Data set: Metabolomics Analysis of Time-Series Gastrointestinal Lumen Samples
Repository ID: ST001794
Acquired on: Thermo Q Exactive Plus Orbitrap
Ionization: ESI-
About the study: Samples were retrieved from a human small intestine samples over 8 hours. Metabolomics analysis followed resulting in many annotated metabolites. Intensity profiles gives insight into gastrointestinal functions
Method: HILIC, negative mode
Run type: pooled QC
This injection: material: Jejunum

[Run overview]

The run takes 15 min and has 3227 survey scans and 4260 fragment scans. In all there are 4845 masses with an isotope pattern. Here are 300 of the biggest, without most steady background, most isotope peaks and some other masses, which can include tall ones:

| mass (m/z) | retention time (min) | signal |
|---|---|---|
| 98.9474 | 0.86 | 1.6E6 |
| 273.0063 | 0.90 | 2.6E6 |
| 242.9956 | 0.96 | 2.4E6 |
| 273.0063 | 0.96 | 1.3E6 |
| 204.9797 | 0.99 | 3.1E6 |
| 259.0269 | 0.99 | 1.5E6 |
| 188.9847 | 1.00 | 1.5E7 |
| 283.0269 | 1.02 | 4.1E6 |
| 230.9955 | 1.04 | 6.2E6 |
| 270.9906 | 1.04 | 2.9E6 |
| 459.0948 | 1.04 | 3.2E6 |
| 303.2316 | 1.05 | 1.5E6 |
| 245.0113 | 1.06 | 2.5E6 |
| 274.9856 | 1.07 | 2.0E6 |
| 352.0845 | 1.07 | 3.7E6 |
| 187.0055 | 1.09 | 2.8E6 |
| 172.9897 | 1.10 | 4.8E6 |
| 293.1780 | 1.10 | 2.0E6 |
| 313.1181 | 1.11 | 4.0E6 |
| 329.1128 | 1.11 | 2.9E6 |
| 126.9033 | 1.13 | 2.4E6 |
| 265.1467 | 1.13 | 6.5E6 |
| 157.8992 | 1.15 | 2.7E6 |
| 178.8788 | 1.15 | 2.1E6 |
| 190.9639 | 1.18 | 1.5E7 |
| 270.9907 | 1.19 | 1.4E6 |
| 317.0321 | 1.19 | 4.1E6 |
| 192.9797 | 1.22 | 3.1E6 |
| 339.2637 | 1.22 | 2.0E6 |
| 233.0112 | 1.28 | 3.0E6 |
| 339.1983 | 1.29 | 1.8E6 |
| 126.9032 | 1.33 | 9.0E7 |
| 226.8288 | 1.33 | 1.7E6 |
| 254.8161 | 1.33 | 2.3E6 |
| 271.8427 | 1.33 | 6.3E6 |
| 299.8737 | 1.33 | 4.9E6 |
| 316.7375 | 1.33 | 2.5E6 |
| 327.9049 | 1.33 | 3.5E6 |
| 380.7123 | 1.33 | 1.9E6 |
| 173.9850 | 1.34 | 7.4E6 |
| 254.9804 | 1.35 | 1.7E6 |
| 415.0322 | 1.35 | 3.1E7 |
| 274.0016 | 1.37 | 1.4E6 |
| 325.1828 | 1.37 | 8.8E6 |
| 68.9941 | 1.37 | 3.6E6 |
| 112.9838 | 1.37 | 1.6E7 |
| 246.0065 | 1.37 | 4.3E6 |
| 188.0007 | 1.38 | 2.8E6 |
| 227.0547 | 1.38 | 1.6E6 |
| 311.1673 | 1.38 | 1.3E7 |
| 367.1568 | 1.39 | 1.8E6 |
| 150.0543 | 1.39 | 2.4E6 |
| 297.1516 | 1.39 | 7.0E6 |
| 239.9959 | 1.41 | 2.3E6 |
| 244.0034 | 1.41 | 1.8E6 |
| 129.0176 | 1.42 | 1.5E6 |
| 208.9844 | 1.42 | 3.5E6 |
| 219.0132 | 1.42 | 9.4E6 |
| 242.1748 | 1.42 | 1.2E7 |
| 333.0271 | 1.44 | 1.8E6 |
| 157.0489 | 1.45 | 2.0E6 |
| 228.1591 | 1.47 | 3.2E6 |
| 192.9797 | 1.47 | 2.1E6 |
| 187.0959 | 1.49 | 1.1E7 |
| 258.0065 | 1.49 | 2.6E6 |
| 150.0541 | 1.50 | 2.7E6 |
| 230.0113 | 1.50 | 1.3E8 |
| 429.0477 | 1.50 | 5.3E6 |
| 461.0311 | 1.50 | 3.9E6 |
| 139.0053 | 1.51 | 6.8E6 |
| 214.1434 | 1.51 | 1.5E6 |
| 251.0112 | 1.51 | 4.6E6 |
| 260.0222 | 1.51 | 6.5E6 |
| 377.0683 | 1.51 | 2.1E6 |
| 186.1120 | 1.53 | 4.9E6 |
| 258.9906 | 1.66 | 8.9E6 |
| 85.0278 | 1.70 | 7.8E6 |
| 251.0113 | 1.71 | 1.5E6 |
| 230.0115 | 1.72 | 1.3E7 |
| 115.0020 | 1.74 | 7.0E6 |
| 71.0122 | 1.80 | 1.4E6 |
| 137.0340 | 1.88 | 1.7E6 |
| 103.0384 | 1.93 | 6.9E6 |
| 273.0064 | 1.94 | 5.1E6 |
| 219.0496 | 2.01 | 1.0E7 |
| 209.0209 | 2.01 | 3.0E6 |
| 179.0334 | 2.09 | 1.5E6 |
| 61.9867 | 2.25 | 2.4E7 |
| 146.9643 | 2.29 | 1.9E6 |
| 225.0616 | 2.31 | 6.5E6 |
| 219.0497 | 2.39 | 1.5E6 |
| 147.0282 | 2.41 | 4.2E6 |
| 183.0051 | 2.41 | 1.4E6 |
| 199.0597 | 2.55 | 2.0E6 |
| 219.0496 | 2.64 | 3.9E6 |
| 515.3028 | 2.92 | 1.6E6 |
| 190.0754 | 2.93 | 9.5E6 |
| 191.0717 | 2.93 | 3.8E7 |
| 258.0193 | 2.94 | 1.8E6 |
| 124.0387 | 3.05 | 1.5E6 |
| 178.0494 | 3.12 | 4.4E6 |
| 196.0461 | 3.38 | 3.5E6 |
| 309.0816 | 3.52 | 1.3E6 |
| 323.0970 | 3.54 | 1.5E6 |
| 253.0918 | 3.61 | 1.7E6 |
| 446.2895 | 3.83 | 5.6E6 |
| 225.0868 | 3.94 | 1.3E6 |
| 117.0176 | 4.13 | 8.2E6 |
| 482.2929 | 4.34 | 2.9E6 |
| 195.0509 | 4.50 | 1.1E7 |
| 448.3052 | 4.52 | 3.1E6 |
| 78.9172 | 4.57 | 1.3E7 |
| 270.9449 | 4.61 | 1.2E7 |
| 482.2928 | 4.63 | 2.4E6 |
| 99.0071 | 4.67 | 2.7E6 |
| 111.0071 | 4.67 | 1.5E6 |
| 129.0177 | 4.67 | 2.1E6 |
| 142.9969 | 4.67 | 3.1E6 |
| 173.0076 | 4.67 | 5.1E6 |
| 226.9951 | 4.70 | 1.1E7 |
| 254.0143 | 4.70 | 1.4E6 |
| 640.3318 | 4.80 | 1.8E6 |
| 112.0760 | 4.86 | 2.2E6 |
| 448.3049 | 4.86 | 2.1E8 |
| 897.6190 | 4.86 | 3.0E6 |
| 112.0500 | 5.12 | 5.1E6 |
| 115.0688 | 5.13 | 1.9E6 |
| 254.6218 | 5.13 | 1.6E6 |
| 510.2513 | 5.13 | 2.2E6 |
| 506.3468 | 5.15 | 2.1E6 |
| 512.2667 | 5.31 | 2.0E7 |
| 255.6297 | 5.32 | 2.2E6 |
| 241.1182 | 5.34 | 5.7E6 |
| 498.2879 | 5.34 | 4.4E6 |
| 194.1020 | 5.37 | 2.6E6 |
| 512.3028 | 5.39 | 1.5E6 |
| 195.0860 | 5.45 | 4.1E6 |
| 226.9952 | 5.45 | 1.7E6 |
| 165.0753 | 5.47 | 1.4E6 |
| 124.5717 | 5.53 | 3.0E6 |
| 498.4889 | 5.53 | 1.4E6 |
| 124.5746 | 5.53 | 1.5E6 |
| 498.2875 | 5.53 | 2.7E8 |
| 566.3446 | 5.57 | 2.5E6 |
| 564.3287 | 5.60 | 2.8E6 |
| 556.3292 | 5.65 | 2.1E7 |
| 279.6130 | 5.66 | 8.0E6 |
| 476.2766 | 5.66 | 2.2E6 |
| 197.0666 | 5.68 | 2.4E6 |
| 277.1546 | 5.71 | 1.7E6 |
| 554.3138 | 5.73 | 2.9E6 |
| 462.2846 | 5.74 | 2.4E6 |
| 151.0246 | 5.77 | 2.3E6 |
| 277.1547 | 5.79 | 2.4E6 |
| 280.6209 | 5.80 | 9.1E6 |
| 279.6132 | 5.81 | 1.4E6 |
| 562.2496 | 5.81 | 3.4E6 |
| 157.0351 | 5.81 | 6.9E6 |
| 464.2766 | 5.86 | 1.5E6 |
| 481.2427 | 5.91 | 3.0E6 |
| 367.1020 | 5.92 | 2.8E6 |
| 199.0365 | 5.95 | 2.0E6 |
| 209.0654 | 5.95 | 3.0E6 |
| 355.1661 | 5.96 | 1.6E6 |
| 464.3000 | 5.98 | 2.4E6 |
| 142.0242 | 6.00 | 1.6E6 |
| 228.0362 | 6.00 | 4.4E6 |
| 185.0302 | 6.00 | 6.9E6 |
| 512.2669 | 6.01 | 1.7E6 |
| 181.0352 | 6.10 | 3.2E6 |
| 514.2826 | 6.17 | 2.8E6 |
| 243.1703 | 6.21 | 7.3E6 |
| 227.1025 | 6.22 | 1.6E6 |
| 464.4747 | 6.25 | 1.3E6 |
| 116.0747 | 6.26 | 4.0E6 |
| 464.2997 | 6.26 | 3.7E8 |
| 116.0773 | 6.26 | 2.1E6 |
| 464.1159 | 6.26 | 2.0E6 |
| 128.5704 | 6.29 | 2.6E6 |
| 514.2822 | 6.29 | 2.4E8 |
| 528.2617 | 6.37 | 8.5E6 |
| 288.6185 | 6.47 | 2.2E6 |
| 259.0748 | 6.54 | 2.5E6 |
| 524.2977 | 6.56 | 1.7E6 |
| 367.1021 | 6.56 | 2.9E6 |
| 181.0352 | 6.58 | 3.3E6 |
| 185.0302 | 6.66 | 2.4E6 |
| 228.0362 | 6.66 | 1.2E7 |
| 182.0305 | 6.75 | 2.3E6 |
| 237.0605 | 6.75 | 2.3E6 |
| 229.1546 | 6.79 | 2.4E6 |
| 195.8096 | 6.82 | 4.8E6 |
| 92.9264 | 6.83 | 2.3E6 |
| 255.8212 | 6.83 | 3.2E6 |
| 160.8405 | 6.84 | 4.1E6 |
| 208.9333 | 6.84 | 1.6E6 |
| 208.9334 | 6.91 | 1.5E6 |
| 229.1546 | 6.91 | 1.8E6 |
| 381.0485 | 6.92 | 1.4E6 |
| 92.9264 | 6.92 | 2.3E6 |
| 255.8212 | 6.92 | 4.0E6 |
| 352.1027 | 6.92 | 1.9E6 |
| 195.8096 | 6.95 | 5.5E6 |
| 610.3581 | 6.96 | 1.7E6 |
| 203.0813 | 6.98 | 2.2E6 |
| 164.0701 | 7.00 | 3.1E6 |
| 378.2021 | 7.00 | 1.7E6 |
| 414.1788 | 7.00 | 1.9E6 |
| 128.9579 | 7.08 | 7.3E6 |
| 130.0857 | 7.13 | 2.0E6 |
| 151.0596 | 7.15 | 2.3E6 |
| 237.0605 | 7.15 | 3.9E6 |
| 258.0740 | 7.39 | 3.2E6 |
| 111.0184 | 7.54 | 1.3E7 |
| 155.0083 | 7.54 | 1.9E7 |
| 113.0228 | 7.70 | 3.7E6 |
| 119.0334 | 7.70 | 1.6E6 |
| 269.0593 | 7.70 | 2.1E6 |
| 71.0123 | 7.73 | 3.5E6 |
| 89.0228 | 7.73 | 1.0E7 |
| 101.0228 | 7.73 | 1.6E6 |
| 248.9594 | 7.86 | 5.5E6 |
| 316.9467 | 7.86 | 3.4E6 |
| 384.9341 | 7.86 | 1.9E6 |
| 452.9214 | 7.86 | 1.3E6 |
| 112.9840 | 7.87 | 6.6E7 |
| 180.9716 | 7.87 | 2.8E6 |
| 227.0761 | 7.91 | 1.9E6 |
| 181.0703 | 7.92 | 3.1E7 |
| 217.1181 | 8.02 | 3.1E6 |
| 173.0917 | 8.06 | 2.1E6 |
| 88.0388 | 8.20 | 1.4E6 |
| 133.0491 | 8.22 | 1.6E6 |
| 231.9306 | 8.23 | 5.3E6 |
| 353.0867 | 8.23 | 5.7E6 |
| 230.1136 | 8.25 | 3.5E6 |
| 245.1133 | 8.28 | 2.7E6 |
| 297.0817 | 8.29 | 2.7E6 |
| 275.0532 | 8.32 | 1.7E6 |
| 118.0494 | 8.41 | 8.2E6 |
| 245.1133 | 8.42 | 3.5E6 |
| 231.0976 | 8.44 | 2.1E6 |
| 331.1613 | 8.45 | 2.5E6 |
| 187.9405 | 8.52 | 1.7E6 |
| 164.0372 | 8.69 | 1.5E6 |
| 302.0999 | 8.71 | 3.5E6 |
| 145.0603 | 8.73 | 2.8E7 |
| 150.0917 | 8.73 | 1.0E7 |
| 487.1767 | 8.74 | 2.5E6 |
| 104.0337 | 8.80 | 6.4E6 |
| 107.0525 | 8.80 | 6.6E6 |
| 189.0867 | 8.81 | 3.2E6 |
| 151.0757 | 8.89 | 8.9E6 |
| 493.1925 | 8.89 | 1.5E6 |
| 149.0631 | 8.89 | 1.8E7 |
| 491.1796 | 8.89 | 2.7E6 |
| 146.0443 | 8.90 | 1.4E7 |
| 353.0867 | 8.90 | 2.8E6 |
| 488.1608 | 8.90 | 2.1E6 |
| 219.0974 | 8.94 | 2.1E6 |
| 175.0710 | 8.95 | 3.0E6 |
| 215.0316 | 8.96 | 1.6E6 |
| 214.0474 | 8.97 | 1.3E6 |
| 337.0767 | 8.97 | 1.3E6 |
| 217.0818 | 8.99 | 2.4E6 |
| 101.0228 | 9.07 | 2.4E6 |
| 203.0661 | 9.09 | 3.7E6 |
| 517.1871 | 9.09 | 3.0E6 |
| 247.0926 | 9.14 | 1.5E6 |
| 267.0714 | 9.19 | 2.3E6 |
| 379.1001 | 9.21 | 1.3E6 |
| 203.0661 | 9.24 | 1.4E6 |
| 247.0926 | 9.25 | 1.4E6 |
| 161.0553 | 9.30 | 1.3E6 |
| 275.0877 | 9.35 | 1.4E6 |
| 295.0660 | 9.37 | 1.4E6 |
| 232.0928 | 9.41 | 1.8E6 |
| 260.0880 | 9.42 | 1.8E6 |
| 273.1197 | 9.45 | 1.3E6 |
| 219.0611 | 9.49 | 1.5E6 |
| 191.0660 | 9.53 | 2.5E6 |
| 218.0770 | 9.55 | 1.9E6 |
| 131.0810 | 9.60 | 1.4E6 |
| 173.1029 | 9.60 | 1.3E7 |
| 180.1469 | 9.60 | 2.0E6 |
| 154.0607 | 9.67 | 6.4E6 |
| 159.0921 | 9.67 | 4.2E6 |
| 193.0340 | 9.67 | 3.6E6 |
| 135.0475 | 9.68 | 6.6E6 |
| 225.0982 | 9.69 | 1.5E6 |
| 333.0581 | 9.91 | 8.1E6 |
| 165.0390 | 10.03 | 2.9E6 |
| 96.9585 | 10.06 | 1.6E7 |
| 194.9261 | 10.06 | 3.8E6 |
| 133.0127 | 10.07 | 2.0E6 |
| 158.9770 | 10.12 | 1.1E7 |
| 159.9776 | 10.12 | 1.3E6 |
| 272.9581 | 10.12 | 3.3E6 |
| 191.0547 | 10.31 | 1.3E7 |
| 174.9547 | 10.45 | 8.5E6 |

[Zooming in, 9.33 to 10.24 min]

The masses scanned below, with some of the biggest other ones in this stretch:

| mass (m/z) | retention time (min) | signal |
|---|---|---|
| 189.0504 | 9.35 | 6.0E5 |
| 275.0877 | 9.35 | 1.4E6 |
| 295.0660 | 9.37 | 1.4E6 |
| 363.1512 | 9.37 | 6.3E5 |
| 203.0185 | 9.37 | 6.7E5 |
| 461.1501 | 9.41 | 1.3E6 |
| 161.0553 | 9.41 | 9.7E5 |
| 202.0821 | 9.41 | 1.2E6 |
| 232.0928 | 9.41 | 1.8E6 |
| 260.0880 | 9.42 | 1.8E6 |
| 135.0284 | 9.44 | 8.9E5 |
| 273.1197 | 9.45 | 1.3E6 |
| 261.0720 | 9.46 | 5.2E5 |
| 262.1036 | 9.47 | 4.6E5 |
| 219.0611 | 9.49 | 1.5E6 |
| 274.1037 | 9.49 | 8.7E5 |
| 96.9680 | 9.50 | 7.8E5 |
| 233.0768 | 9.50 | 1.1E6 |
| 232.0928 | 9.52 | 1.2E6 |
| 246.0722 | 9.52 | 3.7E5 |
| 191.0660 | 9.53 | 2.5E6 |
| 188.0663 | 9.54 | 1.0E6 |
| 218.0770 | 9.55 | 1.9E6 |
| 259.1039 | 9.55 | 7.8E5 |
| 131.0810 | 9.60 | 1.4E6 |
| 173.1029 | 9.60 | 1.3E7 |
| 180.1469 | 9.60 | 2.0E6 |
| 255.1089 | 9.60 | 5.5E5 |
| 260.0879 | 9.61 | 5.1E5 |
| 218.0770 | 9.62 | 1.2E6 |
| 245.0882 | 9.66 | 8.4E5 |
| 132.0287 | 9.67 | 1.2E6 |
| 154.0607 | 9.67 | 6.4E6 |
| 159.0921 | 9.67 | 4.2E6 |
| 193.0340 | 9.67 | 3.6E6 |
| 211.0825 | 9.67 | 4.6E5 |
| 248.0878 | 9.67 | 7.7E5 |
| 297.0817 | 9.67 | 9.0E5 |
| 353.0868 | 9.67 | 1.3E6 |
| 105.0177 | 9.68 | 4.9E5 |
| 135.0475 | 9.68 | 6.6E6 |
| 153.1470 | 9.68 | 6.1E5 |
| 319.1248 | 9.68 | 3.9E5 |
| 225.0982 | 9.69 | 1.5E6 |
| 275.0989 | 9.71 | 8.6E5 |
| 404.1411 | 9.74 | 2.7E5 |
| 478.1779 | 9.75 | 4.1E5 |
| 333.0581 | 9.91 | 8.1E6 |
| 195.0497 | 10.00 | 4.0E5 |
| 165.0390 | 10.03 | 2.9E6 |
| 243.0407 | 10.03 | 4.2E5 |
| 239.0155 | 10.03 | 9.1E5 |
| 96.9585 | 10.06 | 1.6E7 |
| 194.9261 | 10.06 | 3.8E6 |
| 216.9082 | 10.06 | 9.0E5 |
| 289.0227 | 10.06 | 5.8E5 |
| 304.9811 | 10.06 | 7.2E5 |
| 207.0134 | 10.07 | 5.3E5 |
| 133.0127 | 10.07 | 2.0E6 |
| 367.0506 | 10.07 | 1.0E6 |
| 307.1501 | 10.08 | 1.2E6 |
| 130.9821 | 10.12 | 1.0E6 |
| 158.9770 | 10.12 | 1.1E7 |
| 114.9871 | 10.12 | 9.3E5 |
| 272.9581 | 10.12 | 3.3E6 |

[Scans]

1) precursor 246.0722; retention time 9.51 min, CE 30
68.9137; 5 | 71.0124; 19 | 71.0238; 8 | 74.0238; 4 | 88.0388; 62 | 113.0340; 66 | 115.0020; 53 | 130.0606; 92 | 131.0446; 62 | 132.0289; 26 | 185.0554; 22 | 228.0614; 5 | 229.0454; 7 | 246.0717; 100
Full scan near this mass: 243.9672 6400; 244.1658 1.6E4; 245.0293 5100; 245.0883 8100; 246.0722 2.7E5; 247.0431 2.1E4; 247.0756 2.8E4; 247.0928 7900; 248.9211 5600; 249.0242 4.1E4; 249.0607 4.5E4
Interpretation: Fragments: 132.0289 C4H6NO4-, 131.0446 C4H7N2O3-, 130.0606 C4H8N3O2-, 115.0020 C4H3O4-, 113.0340 C4H5N2O2-, 88.0388 C3H6NO2-. Tentatively Asn-Asp, NC(=O)CC(N)C(=O)NC(CC(=O)O)C(=O)O or a related isomer (C8H13N3O6, [M-H]-). Class: Carboxylic acids and derivatives.

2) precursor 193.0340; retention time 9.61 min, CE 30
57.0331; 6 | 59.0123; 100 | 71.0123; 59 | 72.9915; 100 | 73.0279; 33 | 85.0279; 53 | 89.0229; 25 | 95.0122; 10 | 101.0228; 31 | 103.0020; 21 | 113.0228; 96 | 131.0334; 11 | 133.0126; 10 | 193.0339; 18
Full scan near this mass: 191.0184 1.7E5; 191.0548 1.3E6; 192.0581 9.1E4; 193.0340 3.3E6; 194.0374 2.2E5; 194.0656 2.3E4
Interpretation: Assigned product ions: 113.0228 C5H5O3-, 72.9915 C2HO3-, 71.0123 C3H3O2-, 59.0123 C2H3O2-. The ion is C6H9O7-. Class: Organooxygen compounds.

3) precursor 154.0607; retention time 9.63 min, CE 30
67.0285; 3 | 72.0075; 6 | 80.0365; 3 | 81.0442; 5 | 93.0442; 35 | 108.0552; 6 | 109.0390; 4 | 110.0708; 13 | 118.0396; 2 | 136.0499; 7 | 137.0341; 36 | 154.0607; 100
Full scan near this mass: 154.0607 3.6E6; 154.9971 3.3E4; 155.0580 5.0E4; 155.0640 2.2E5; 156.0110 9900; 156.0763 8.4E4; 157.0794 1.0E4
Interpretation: Fragment formulas: 137.0341 C6H5N2O2-, 136.0499 C6H6N3O-, 110.0708 C5H8N3-, 108.0552 C5H6N3-, 93.0442 C5H5N2-, 72.0075 C2H2NO2-. [M-H]- of histidine (C6H9N3O2); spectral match. c1nc(CC(N)C(=O)O)c[nH]1. (Organic acids and derivatives > Carboxylic acids and derivatives)

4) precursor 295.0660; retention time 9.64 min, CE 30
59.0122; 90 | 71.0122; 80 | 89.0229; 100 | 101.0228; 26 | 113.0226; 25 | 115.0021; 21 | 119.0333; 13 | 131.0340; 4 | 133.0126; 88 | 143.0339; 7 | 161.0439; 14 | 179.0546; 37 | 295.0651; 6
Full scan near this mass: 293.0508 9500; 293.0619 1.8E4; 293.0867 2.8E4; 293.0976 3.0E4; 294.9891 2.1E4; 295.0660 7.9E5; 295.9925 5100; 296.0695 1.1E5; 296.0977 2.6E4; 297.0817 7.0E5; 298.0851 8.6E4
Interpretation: Assigned ions: 133.0126 C4H5O5-, 89.0229 C3H5O3-, 59.0122 C2H3O2-. The ion is C10H15O10-.

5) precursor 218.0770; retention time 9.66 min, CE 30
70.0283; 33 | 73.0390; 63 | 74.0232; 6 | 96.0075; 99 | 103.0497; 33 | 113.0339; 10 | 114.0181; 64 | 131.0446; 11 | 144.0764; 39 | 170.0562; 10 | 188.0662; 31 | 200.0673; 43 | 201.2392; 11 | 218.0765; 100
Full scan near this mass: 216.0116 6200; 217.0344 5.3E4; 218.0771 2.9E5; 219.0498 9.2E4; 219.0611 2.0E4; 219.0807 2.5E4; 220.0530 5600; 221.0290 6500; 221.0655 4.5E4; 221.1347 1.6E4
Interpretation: Fragment formulas: 200.0673 C7H10N3O4-, 144.0764 C5H10N3O2-, 114.0181 C4H4NO3-, 96.0075 C4H2NO2-, 73.0390 C2H5N2O-, 70.0283 C3H4NO-. The ion is C7H12N3O5-. Class: Carboxylic acids and derivatives.

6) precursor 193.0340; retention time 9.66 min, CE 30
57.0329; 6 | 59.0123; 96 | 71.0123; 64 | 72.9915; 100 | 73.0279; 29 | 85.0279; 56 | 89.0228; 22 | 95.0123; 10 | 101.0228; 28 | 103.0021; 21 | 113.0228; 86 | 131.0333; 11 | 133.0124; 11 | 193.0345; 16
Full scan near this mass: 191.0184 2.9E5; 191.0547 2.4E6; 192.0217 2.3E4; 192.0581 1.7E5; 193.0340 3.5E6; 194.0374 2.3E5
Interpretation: Fragment formulas: 113.0228 C5H5O3-, 72.9915 C2HO3-, 59.0123 C2H3O2-. The ion is C6H9O7-. Class: Organooxygen compounds.

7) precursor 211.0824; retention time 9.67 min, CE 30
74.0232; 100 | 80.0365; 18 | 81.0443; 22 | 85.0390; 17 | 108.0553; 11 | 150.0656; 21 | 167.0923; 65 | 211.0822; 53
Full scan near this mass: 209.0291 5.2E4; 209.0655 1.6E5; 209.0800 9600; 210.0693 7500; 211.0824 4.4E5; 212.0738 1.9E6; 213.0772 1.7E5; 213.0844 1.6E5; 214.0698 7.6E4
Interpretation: Fragment formulas: 167.0923 C7H11N4O-, 81.0443 C4H5N2-, 74.0232 C2H4NO2-. The ion is C8H11N4O3-. Class: Carboxylic acids and derivatives.

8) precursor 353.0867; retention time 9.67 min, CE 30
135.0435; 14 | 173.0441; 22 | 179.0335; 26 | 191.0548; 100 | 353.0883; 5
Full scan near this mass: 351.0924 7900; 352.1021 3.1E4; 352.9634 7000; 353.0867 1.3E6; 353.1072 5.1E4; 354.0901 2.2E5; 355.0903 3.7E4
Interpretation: The precursor loses C9H6O3 (a caffeoyl unit) to 191.0548. Diagnostic: 191.0548 quinate, 179.0335 caffeate. Level 2: Chlorogenic Acid | C16H18O9 | [M-H]- | O=C(C=Cc1ccc(O)c(O)c1)OC1CC(O)(C(=O)O)CC(O)C1O The isomer Cryptochlorogenic acid (O=C(C=Cc1ccc(O)c(O)c1)OC1C(O)CC(O)(C(=O)O)CC1O) fits about as well. Compound class: Organooxygen compounds.

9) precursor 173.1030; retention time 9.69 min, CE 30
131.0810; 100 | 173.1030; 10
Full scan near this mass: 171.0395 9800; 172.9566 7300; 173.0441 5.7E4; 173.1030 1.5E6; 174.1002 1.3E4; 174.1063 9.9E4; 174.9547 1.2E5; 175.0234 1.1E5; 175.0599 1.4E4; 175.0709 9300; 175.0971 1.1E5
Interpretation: C6H14N4O2, seen as [M-H]-; assigned to Arginine, NC(N)=NCCCC(N)C(=O)O. Class: Carboxylic acids and derivatives.
Structure candidates for C6H14N4O2 [M-H]-, most likely first:
Arginine, NC(N)=NCCCC(N)C(=O)O 92%
none of these 8%

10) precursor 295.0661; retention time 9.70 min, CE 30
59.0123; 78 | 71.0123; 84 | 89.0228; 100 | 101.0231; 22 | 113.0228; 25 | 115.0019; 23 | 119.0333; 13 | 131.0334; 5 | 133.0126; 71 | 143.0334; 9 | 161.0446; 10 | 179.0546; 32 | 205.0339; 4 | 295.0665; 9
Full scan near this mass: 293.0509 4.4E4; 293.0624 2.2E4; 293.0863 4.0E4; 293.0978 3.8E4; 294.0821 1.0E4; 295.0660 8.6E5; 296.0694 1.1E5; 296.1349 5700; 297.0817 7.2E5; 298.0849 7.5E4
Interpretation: Assigned product ions: 133.0126 C4H5O5-, 89.0228 C3H5O3-, 71.0123 C3H3O2-, 59.0123 C2H3O2-. The ion is C10H15O10-.

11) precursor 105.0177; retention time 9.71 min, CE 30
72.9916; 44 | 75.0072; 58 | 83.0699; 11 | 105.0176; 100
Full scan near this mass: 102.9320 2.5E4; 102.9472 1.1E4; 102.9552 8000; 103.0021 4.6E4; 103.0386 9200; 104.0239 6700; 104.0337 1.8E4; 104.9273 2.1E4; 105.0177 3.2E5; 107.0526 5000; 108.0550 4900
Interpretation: Fragments: 75.0072 C2H3O3-, 72.9916 C2HO3-. The ion is C3H5O4-.

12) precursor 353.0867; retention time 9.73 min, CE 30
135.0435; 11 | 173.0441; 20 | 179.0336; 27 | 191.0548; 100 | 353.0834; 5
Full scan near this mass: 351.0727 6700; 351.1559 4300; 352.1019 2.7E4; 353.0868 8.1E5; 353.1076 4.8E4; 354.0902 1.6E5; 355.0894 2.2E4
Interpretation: Neutral losses: C9H6O3 (a caffeoyl unit) to 191.0548. Characteristic ions: 191.0548 quinate, 179.0336 caffeate. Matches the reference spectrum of Chlorogenic Acid. Formula C16H18O9, ion [M-H]-, structure O=C(C=Cc1ccc(O)c(O)c1)OC1CC(O)(C(=O)O)CC(O)C1O. Class: Organooxygen compounds.

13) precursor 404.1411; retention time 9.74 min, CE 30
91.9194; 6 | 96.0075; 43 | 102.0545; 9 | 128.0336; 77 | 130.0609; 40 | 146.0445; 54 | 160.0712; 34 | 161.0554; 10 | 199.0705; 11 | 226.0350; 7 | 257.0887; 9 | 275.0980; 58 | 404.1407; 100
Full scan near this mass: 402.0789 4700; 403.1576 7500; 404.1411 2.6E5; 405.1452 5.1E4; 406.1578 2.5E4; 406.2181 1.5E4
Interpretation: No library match. No confident formula. Mass differences fit C5H7NO3 to 275.0980. Fragments with one fitting formula: 102.0545 C4H8NO2-.

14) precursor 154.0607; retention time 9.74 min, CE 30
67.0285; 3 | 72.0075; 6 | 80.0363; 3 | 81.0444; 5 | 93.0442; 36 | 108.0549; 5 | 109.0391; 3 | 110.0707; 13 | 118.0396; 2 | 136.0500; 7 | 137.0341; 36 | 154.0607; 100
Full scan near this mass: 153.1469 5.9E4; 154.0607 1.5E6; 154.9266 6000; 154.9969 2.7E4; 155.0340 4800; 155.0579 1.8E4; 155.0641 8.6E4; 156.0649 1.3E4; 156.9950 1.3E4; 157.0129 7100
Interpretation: The precursor loses H3N (ammonia) to 137.0341, CO2 (carbon dioxide) to 110.0707. [M-H]- of histidine (C6H9N3O2); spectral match. NC(Cc1c[nH]cn1)C(=O)O. Compound class: Carboxylic acids and derivatives.

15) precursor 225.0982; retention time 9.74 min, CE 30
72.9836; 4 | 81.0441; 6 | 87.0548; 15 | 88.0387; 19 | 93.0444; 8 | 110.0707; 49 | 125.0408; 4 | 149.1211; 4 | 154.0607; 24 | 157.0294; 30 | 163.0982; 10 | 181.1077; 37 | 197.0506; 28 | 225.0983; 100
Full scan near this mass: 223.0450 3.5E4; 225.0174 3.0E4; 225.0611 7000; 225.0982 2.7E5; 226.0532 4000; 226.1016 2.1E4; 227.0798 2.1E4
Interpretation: Assigned ions: 181.1077 C8H13N4O-, 110.0707 C5H8N3-. C9H13N4O3-; most likely C9H14N4O3 as [M-H]-. No structure assigned. Class: Carboxylic acids and derivatives.
Structure candidates for C9H14N4O3 [M-H]-, most likely first:
Alanylhistidine, CC(N)C(=O)NC(Cc1cnc[nH]1)C(=O)O 42%
Carnosine, NCCC(=O)NC(Cc1cnc[nH]1)C(=O)O 34%
none of these 24%

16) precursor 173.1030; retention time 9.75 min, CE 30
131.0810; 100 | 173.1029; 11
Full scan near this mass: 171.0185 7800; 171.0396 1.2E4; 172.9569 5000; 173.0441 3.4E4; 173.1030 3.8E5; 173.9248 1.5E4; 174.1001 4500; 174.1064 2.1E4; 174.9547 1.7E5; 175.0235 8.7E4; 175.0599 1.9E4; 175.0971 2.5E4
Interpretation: C6H14N4O2, seen as [M-H]-; assigned to Arginine, NC(N)=NCCCC(N)C(=O)O. Class: Carboxylic acids and derivatives.
Structure candidates for C6H14N4O2 [M-H]-, most likely first:
Arginine, NC(N)=NCCCC(N)C(=O)O 92%
none of these 8%

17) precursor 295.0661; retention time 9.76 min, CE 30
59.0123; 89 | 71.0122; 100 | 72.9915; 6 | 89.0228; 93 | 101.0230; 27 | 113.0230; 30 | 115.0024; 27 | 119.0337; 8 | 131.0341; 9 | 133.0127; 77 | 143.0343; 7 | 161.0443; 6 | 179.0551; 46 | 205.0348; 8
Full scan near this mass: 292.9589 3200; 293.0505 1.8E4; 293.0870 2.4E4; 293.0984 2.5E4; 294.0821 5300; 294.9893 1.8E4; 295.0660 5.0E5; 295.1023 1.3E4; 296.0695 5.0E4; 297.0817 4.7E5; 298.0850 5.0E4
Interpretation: Fragment formulas: 89.0228 C3H5O3-, 71.0122 C3H3O2-. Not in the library, but it fragments like Difructose anhydride III (OCC1OC2(COC3(CO)OC(CO)C(O)C3O2)C(O)C1O) offset by -28.0313 = -C2H4. Formula C10H16O10, [M-H]-. Treat the relationship as a lead only.

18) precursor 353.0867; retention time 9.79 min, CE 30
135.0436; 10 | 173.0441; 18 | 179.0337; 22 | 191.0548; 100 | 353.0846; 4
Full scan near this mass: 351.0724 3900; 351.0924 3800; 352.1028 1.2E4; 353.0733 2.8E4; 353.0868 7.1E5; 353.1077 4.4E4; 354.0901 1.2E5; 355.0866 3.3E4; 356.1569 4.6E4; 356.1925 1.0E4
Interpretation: Fragments: 191.0548 C7H11O6-, 179.0337 C9H7O4-. [M-H]- of Chlorogenic Acid (C16H18O9); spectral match. O=C(C=Cc1ccc(O)c(O)c1)OC1CC(O)(C(=O)O)CC(O)C1O. Compound class: Organic oxygen compounds / Organooxygen compounds.

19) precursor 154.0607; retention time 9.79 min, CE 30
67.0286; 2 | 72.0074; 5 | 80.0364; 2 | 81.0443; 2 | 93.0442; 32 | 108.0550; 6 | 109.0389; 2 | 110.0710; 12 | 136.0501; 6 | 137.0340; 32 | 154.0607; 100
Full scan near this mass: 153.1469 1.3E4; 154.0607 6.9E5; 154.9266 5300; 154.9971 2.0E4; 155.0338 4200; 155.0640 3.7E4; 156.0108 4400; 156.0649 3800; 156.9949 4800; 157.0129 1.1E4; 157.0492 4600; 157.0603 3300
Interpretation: Assigned ions: 137.0340 C6H5N2O2-, 136.0501 C6H6N3O-, 110.0710 C5H8N3-, 93.0442 C5H5N2-. Putatively histidine (C6H9N3O2, [M-H]-): NC(Cc1c[nH]cn1)C(=O)O. Compound class: Organic acids and derivatives > Carboxylic acids and derivatives.

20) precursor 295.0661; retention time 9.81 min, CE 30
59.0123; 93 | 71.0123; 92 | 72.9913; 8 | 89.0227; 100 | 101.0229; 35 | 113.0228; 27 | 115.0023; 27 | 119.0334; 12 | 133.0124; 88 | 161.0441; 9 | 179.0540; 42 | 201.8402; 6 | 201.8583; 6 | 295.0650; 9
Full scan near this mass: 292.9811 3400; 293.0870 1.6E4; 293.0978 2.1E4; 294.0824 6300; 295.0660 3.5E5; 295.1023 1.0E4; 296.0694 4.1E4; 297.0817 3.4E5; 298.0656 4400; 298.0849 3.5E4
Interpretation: Fragment formulas: 89.0227 C3H5O3-, 59.0123 C2H3O2-. The ion is C10H15O10-.

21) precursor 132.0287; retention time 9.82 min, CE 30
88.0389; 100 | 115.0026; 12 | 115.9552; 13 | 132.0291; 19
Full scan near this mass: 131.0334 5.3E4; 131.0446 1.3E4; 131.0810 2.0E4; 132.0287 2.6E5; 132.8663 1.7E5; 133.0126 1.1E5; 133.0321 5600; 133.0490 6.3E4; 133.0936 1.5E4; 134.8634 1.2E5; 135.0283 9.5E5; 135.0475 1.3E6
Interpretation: Peaks explained: 115.0026 C4H3O4-, 88.0389 C3H6NO2-. C4H6NO4-; most likely C4H7NO4 as [M-H]-. No structure assigned.
Structure candidates for C4H7NO4 [M-H]-, most likely first:
Aspartic acid, NC(CC(=O)O)C(=O)O 47%
Iminodiacetic acid, O=C(O)CNCC(=O)O 6%
none of these 47%

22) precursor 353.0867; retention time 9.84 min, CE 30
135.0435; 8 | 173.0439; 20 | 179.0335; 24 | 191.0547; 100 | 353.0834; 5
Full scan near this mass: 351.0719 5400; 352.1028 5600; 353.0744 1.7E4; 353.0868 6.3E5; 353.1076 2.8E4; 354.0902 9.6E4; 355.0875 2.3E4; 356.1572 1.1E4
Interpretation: Assigned product ions: 191.0547 C7H11O6-, 179.0335 C9H7O4-. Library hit: Chlorogenic Acid; C16H18O9; [M-H]-; O=C(C=Cc1ccc(O)c(O)c1)OC1CC(O)(C(=O)O)CC(O)C1O. (Organic oxygen compounds / Organooxygen compounds)

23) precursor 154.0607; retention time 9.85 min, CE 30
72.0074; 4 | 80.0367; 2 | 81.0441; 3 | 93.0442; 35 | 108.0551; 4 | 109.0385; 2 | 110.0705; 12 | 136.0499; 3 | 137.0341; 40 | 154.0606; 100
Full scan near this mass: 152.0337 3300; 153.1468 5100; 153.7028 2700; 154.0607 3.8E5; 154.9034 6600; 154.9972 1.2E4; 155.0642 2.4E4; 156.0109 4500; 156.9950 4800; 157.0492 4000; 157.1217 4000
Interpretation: Assigned ions: 137.0341 C6H5N2O2-, 136.0499 C6H6N3O-, 110.0705 C5H8N3-, 108.0551 C5H6N3-, 93.0442 C5H5N2-, 72.0074 C2H2NO2-. Level 2: histidine | C6H9N3O2 | [M-H]- | NC(Cc1c[nH]cn1)C(=O)O. Compound class: Organic acids and derivatives > Carboxylic acids and derivatives.

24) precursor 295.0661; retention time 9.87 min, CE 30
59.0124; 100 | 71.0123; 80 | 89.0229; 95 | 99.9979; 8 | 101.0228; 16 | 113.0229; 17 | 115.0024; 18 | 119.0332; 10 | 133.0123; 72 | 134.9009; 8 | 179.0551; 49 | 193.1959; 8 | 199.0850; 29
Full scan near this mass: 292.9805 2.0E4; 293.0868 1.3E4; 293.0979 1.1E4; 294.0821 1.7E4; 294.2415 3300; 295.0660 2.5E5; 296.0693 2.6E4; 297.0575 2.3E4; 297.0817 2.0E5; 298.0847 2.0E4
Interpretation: Peaks explained: 179.0551 C6H11O6-, 133.0123 C4H5O5-, 115.0024 C4H3O4-, 89.0229 C3H5O3-, 71.0123 C3H3O2-, 59.0124 C2H3O2-. The ion is C10H15O10-.

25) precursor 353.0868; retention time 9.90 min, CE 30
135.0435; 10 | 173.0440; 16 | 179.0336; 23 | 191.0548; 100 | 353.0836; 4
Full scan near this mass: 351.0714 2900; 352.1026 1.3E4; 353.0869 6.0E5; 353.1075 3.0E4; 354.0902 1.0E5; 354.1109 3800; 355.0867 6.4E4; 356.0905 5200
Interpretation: The precursor loses C9H6O3 (a caffeoyl unit) to 191.0548. Marker ions: 191.0548 quinate, 179.0336 caffeate. [M-H]-, C16H18O9, O=C(C=Cc1ccc(O)c(O)c1)OC1CC(O)(C(=O)O)CC(O)C1O, Chlorogenic Acid [level 2]. Class: Organooxygen compounds.

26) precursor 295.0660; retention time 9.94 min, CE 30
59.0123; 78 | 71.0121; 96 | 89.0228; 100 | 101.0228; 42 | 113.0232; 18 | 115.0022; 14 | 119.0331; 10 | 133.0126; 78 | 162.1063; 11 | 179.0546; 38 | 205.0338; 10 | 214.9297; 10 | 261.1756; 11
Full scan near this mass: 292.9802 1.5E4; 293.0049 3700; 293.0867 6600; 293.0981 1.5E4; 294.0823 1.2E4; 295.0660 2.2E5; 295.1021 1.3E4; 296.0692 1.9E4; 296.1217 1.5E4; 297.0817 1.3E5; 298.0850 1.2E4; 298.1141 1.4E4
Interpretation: Fragments: 133.0126 C4H5O5-, 89.0228 C3H5O3-, 71.0121 C3H3O2-, 59.0123 C2H3O2-. Level 3: related to the [M-H]- ion of Difructose anhydride III, OCC1OC2(COC3(CO)OC(CO)C(O)C3O2)C(O)C1O, with -C2H4 (-28.0313 Da). So [M-H]- of C10H16O10. The link is tentative.

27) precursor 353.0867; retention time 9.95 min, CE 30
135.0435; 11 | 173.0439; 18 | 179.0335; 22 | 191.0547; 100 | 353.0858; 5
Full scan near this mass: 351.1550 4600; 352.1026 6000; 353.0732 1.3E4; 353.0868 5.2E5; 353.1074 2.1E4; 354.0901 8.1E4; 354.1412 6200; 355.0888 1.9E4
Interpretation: Assigned product ions: 191.0547 C7H11O6-, 179.0335 C9H7O4-, 173.0439 C7H9O5-, 135.0435 C8H7O2-. [M-H]- of Chlorogenic Acid (C16H18O9); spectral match. O(C(=O)C=Cc1ccc(O)c(O)c1)C1CC(O)(C(=O)O)CC(O)C1O. Belongs to Organooxygen compounds.

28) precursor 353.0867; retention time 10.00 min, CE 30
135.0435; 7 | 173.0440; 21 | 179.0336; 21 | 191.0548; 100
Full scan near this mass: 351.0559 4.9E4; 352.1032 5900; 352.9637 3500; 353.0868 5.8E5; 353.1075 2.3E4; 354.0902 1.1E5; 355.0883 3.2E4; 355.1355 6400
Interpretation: Assigned ions: 191.0548 C7H11O6-, 179.0336 C9H7O4-, 173.0440 C7H9O5-, 135.0435 C8H7O2-. Level 2: Chlorogenic Acid | C16H18O9 | [M-H]- | O=C(C=Cc1ccc(O)c(O)c1)OC1CC(O)(C(=O)O)CC(O)C1O Ambiguous: Cryptochlorogenic acid (O=C(C=Cc1ccc(O)c(O)c1)OC1C(O)CC(O)(C(=O)O)CC1O) fits too. Compound class: Organic oxygen compounds / Organooxygen compounds.

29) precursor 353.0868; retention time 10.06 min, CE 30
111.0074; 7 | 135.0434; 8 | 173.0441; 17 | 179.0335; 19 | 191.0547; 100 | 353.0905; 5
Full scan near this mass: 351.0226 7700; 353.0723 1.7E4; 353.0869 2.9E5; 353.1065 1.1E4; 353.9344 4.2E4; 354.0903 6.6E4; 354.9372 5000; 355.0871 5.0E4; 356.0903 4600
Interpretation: Assigned ions: 191.0547 C7H11O6-, 179.0335 C9H7O4-, 173.0441 C7H9O5-, 135.0434 C8H7O2-, 111.0074 C5H3O3-. [M-H]- of C16H18O9, probably Chlorogenic Acid, O=C(C=Cc1ccc(O)c(O)c1)OC1CC(O)(C(=O)O)CC(O)C1O. Class: Organooxygen compounds.
Structure candidates for C16H18O9 [M-H]-, most likely first:
Chlorogenic Acid, O=C(C=Cc1ccc(O)c(O)c1)OC1CC(O)(C(=O)O)CC(O)C1O 87%
none of these 13%

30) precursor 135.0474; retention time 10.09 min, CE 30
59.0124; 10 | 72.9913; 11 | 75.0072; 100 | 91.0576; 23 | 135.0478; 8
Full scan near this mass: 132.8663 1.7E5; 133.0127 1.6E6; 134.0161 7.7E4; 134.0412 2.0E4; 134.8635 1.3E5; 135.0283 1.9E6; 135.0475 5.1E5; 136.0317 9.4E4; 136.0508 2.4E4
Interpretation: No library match. No confident formula. Fragments with one fitting formula: 59.0124 C2H3O2-. The spectrum may be mixed.

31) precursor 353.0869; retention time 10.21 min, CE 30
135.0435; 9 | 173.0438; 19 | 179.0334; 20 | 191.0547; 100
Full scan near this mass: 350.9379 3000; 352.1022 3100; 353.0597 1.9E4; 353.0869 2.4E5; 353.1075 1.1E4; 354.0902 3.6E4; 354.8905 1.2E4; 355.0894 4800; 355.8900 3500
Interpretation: [M-H]- of C16H18O9; best candidate, uncertain: Chlorogenic Acid, O=C(C=Cc1ccc(O)c(O)c1)OC1CC(O)(C(=O)O)CC(O)C1O. Class: Cinnamic acids and derivatives.
Structure candidates for C16H18O9 [M-H]-, most likely first:
Chlorogenic Acid, O=C(C=Cc1ccc(O)c(O)c1)OC1CC(O)(C(=O)O)CC(O)C1O 54%
1-Caffeoylquinic acid, O=C(C=Cc1ccc(O)c(O)c1)OC1(C(=O)O)CC(O)C(O)C(O)C1 5%
Cryptochlorogenic acid, O=C(C=Cc1ccc(O)c(O)c1)OC1C(O)CC(O)(C(=O)O)CC1O 5%
none of these 36%

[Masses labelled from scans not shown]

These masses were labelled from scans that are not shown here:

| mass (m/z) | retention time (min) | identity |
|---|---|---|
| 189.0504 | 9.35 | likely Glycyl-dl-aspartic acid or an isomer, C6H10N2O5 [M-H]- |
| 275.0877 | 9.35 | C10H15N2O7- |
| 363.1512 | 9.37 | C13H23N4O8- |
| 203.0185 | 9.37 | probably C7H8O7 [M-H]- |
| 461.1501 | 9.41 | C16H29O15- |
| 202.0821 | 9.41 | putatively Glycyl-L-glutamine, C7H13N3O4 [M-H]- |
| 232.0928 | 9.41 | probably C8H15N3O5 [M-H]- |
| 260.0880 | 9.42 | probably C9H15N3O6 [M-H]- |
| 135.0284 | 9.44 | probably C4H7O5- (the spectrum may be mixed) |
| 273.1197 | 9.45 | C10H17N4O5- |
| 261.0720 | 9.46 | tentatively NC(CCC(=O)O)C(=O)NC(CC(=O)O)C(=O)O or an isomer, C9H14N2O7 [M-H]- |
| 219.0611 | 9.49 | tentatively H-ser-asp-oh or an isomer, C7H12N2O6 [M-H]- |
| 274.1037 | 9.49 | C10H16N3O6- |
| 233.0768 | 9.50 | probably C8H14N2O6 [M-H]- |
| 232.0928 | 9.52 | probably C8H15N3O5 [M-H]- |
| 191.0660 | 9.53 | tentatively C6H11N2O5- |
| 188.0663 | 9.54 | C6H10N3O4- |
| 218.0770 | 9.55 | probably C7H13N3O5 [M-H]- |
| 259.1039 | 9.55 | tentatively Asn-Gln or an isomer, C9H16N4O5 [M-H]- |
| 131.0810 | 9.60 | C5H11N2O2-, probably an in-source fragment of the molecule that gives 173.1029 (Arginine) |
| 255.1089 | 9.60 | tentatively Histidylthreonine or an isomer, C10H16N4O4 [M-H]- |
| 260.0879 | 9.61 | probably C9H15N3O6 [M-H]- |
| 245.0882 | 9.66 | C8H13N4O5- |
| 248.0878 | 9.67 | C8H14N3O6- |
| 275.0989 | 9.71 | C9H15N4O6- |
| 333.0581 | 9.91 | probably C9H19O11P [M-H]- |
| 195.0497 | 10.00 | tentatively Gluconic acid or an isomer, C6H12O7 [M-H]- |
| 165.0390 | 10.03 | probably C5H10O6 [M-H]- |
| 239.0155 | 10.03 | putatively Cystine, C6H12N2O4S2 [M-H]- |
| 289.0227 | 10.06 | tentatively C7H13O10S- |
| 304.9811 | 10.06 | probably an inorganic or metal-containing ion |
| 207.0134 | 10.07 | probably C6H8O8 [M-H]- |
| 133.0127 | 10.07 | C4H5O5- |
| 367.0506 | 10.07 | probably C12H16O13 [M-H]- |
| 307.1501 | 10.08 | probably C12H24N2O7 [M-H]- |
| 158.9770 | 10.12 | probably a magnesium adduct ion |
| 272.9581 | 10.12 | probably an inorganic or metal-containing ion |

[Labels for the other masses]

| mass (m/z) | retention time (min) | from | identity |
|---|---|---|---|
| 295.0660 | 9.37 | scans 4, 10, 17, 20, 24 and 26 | probably C10H16O10 [M-H]- |
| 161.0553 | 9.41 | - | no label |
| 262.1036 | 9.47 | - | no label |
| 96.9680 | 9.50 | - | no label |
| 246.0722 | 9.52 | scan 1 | tentatively Asn-Asp or an isomer, C8H13N3O6 [M-H]- |
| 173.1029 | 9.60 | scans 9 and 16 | Arginine, C6H14N4O2 [M-H]- |
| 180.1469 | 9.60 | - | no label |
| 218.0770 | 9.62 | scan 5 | C7H12N3O5- |
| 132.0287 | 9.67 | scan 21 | probably C4H7NO4 [M-H]- |
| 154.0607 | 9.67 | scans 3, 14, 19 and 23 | putatively histidine, C6H9N3O2 [M-H]- |
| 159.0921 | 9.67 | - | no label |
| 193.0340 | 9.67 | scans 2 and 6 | C6H9O7- |
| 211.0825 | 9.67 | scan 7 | C8H11N4O3- |
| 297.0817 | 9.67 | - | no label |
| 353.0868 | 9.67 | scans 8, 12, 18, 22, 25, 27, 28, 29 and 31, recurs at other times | putatively Chlorogenic Acid or an isomer, C16H18O9 [M-H]- (perhaps background, or a peak's tail) |
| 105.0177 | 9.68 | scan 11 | C3H5O4- |
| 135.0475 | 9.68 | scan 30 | no label |
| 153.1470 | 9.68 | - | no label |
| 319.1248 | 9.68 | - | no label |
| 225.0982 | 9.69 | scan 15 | probably C9H14N4O3 [M-H]- |
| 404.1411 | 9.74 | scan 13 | no label |
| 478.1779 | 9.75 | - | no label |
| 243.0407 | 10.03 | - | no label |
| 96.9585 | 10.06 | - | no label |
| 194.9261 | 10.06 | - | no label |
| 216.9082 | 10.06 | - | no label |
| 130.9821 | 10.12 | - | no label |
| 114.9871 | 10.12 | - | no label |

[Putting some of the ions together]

- At 9.60 min, 2 masses probably come from one molecule, Arginine (C6H14N4O2): 173.1029 [M-H]- and 131.0810 fragment.